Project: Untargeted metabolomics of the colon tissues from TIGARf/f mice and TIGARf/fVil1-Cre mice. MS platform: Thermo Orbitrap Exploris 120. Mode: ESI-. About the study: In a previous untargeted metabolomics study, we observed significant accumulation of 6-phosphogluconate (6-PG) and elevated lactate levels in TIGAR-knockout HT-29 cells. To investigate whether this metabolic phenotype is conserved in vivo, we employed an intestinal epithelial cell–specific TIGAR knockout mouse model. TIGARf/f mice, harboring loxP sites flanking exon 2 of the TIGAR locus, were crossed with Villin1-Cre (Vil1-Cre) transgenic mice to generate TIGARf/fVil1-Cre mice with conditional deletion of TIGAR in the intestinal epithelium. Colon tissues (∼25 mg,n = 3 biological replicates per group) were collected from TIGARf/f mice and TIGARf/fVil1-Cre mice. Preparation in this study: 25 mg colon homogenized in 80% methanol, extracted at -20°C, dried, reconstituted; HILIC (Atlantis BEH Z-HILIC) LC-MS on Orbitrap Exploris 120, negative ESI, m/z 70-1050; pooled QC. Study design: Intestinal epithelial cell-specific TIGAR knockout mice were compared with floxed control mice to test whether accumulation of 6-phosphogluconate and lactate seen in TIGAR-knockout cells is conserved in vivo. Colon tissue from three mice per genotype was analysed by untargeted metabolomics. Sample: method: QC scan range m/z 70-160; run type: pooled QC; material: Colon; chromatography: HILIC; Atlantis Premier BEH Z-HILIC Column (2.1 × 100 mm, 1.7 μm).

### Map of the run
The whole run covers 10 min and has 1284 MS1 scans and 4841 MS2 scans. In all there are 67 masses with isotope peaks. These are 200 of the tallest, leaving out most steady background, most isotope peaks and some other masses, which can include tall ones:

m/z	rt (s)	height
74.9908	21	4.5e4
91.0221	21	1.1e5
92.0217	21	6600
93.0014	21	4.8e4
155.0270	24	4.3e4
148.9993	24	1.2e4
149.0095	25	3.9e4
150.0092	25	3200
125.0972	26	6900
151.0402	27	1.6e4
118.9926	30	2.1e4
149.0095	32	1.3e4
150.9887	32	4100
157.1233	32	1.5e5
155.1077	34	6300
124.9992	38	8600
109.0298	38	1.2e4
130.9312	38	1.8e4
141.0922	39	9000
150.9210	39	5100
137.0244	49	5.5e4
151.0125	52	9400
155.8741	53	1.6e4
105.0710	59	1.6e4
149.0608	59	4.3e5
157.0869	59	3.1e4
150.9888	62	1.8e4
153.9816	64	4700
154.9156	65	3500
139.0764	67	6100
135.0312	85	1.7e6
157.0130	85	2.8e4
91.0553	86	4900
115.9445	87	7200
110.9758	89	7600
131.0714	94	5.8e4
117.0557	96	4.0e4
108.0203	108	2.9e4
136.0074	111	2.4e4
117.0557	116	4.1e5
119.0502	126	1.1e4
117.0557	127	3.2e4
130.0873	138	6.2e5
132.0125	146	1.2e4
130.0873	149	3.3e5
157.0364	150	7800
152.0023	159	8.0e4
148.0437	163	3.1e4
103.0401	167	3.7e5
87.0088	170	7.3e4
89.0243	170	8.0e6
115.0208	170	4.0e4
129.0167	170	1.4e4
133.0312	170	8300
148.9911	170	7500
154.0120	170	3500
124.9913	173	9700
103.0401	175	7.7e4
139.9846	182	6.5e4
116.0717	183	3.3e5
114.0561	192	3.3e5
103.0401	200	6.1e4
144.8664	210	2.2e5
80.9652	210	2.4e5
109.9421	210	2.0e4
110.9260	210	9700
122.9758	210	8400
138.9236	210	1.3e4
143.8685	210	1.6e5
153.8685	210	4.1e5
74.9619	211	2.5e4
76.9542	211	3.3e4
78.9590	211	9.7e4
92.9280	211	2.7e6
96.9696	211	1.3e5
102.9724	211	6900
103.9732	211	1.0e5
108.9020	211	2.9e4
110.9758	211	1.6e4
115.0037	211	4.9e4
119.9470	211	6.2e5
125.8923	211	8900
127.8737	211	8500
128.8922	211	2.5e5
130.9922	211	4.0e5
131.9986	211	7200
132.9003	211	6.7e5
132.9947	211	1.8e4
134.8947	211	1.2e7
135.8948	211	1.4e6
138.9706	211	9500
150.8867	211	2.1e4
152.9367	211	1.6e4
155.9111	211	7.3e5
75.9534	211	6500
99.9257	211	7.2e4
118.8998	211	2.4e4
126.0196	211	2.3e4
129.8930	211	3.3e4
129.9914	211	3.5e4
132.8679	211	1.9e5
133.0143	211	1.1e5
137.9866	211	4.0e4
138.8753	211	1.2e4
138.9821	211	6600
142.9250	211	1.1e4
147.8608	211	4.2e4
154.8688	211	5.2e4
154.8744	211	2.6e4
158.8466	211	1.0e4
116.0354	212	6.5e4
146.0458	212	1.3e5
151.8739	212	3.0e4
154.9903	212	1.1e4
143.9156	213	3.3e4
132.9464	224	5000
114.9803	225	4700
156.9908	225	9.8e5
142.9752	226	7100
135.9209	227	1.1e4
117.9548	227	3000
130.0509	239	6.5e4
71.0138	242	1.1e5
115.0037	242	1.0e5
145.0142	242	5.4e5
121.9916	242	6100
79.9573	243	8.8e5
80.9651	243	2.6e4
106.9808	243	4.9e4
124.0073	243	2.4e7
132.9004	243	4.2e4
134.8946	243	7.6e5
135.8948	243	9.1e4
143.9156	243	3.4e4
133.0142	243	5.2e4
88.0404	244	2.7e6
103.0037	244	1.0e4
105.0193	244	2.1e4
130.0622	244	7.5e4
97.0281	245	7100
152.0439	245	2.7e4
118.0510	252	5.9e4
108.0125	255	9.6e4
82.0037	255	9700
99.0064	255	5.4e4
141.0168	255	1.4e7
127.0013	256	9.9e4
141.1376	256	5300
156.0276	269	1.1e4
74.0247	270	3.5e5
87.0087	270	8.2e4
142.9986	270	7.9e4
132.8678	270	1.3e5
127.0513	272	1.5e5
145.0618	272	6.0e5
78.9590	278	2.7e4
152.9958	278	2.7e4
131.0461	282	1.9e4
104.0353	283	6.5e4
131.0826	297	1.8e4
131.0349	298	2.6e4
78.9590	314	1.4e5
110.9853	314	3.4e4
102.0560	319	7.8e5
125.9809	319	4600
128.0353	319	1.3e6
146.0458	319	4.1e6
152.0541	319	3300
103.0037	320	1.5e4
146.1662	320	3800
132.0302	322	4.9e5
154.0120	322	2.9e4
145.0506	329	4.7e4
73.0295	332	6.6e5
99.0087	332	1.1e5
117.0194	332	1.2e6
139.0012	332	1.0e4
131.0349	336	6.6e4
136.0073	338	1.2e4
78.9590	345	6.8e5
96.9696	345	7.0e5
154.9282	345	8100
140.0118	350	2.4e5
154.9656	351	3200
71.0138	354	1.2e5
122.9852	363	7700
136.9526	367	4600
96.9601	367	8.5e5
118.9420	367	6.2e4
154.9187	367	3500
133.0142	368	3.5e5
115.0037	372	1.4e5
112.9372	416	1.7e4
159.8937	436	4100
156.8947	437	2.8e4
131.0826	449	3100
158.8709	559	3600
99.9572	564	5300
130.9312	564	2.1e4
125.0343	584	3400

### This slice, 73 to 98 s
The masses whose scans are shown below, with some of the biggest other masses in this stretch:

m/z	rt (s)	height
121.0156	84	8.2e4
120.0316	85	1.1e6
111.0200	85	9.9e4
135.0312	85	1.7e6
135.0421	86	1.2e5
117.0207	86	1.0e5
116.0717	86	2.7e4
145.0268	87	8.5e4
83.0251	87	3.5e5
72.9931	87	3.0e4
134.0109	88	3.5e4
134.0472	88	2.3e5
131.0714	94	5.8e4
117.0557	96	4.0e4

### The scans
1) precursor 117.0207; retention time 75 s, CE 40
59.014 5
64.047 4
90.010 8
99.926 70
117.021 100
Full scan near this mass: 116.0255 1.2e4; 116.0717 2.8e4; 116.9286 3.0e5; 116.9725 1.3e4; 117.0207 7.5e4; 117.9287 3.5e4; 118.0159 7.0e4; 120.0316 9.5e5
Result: Ion formula C5HN4-; adduct and structure open. This ion alone may not settle the call. The spectrum may be mixed.

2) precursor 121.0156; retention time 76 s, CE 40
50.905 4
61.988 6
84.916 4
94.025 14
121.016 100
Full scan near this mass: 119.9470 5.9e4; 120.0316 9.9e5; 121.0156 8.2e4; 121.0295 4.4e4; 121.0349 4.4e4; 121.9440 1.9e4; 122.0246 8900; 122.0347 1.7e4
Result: Best ion formula, uncertain: C4HN4O-. A better scan would help confirm this. The spectrum may be mixed.

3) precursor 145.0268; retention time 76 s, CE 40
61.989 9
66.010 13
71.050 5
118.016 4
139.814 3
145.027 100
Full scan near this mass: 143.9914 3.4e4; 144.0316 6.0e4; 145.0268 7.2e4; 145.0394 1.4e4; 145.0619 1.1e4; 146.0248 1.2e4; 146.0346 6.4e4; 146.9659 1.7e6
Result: Ion formula C5HN6-; adduct and structure open.

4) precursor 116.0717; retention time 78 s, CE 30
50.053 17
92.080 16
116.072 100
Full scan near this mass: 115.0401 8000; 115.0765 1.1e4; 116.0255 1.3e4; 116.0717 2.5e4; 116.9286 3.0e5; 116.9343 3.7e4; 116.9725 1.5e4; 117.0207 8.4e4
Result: Best ion formula, uncertain: C5H10NO2-. A better scan would help confirm this. The spectrum may be mixed.

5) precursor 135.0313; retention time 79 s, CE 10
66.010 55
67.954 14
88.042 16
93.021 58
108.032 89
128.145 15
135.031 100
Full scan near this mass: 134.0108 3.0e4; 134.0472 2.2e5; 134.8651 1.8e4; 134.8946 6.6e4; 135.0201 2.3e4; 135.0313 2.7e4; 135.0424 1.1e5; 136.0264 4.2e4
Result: Ion formula C5H3N4O-; adduct and structure open. The spectrum may be mixed.

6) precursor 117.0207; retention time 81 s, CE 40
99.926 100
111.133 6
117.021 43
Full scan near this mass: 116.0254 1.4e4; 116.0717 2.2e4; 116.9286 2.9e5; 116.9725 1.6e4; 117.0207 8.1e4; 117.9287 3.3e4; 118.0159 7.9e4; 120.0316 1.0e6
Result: Best ion formula, uncertain: C5HN4-. This ion alone may not settle the call. The spectrum may be mixed.

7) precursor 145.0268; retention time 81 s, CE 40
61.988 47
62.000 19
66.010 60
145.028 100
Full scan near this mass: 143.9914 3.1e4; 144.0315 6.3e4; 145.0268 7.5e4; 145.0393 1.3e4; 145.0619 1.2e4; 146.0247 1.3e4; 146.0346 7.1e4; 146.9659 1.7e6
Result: Ion formula C5HN6-; adduct and structure open. A better scan would help confirm this.

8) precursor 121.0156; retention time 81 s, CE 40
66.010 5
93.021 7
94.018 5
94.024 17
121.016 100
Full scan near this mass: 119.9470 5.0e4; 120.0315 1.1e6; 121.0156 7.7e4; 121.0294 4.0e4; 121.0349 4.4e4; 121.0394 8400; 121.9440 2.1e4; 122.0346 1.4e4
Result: Best ion formula, uncertain: C4HN4O-. The spectrum may be mixed.

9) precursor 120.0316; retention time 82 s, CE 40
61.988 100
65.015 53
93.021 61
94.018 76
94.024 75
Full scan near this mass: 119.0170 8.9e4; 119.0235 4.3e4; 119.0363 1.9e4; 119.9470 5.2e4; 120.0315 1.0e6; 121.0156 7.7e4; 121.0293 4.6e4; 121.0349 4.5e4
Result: Best ion formula, uncertain: C4H2N5-. Much of the strong signal is not assigned to this ion.

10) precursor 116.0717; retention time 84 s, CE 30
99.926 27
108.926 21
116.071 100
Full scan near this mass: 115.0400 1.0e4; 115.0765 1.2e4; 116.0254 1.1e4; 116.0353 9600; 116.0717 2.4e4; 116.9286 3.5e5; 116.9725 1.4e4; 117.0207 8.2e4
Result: Ion formula C5H10NO2-; adduct and structure open. A better scan would help confirm this. The spectrum may be mixed.

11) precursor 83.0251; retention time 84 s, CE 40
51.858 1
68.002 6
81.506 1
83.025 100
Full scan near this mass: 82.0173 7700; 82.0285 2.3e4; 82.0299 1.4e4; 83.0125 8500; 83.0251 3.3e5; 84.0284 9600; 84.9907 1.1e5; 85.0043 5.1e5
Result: Likely formula C3H4N2O ([M-H]-, ion C3H3N2O-). A better scan would help confirm this. Confidence 0.88.
Fragment ions: 68.002: C2N2O-•; 83.025: C3H3N2O- (precursor)
Possible structures for C3H4N2O [M-H]- (probability): 1,3-Dihydroimidazol-2-one, O=c1[nH]cc[nH]1 0.11; not listed 0.89

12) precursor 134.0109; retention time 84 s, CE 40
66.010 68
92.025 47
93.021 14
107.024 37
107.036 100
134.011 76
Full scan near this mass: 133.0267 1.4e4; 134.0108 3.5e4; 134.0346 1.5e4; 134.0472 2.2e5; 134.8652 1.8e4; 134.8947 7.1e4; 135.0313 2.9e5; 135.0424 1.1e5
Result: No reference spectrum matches. No formula scored well. The spectrum may be mixed.

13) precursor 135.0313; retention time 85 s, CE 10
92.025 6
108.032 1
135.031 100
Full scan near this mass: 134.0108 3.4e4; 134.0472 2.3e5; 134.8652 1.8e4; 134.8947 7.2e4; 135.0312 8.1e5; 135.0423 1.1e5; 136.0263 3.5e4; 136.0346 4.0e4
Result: Ion formula C5H3N4O-; adduct and structure open. A better scan would help confirm this. Confidence 0.90.
Fragment ions: 92.025: C4H2N3- (HNCO lost); 135.031: C5H3N4O- (precursor)

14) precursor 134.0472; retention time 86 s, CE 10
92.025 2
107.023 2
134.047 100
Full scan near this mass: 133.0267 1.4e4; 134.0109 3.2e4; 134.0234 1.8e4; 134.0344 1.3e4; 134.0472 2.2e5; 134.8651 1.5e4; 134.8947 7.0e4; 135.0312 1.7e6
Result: Ion formula C5H4N5-; adduct and structure open. A better scan would help confirm this. Confidence 0.98.
Fragment ions: 92.025: C4H2N3- (CH2N2 lost); 134.047: C5H4N5- (precursor)

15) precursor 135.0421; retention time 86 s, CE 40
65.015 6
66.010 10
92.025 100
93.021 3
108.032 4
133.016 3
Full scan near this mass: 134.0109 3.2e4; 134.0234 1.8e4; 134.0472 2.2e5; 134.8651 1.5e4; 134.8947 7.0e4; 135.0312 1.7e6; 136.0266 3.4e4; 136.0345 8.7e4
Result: Likely formula C4H4N6 ([M-H]-, ion C4H3N6-). The spectrum may be mixed.

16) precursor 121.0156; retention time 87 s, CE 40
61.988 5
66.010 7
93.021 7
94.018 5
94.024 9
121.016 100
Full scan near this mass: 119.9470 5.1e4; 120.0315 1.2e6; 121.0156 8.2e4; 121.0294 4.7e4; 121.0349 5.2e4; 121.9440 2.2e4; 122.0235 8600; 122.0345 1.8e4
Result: Best ion formula, uncertain: C4HN4O-. A better scan would help confirm this. The spectrum may be mixed.

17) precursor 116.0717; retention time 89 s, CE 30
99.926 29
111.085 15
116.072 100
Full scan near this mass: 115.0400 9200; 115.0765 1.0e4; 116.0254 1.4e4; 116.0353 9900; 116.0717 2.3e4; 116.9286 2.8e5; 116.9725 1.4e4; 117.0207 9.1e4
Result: Ion formula C5H10NO2-; adduct and structure open. A better scan would help confirm this. The spectrum may be mixed.

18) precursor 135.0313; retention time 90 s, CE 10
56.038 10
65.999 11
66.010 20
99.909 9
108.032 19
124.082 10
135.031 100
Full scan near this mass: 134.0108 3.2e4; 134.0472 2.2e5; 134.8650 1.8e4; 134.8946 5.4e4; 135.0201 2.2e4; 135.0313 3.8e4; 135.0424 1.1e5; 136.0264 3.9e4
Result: Best ion formula, uncertain: C5H3N4O-. The spectrum may be mixed.

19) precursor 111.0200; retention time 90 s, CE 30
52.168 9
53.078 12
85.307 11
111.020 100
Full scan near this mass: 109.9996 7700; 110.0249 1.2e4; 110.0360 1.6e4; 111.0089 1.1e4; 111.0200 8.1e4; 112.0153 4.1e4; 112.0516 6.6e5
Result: Best ion formula, uncertain: C4H3N2O2-. A better scan would help confirm this.

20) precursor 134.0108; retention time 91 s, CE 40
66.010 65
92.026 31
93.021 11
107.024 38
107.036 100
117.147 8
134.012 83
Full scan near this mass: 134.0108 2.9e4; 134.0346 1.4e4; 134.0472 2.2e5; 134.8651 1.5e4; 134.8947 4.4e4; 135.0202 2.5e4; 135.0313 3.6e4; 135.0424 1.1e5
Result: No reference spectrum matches. No formula scored well. The spectrum may be mixed.

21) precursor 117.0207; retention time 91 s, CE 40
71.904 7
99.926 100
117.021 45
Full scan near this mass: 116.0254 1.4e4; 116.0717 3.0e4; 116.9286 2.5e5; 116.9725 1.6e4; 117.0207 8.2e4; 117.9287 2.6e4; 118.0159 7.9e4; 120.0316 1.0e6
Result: Best ion formula, uncertain: C5HN4-. This ion alone may not settle the call. The spectrum may be mixed.

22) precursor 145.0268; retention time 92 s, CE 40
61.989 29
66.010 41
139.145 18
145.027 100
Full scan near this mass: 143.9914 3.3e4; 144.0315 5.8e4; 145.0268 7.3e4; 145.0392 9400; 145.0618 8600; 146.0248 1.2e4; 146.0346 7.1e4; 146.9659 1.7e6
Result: Best ion formula, uncertain: C5HN6-. A better scan would help confirm this.

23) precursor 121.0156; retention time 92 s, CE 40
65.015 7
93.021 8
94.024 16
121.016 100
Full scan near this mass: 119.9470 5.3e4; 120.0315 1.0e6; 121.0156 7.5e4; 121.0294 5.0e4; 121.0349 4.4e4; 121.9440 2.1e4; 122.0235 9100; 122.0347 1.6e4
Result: Best ion formula, uncertain: C4HN4O-. The spectrum may be mixed.

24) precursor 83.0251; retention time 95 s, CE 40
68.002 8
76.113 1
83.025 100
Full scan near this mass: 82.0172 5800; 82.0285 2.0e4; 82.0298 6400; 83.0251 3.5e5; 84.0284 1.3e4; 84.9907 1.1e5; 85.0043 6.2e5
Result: Likely formula C3H4N2O ([M-H]-, ion C3H3N2O-). A better scan would help confirm this. Confidence 0.88.
Fragment ions: 68.002: C2N2O-•; 83.025: C3H3N2O- (precursor)
Possible structures for C3H4N2O [M-H]- (probability): 1,3-Dihydroimidazol-2-one, O=c1[nH]cc[nH]1 0.11; not listed 0.89

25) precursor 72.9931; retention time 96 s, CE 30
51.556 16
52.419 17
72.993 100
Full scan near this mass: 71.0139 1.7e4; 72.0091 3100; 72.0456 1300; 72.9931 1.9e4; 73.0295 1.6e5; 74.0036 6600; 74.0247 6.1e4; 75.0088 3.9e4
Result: Best ion formula, uncertain: C2HO3-. May be an in-source fragment. The spectrum may be mixed.

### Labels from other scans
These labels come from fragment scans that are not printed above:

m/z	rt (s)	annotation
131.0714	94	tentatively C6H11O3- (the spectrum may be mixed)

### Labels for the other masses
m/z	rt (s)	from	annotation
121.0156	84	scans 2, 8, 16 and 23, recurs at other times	tentatively C4HN4O- (the spectrum may be mixed) (perhaps background, or a peak's tail)
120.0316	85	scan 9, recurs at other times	tentatively C4H2N5- (the spectrum may be mixed) (perhaps background, or a peak's tail)
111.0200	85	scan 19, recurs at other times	tentatively C4H3N2O2- (perhaps background, or a peak's tail)
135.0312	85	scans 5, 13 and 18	probably C5H3N4O- (the spectrum may be mixed)
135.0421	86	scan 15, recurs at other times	probably C4H4N6 [M-H]- (the spectrum may be mixed) (perhaps background, or a peak's tail)
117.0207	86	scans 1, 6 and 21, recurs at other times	probably C5HN4- (the spectrum may be mixed) (perhaps background, or a peak's tail)
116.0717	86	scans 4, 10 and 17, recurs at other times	tentatively C5H10NO2- (the spectrum may be mixed) (perhaps background, or a peak's tail)
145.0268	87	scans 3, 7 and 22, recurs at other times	probably C5HN6- (perhaps background, or a peak's tail)
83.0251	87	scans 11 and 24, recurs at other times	probably C3H4N2O [M-H]- (perhaps background, or a peak's tail)
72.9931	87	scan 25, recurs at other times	tentatively C2HO3- (the spectrum may be mixed) (perhaps background, or a peak's tail)
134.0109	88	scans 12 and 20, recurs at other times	unknown (perhaps background, or a peak's tail)
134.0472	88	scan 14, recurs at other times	probably C5H4N5- (perhaps background, or a peak's tail)
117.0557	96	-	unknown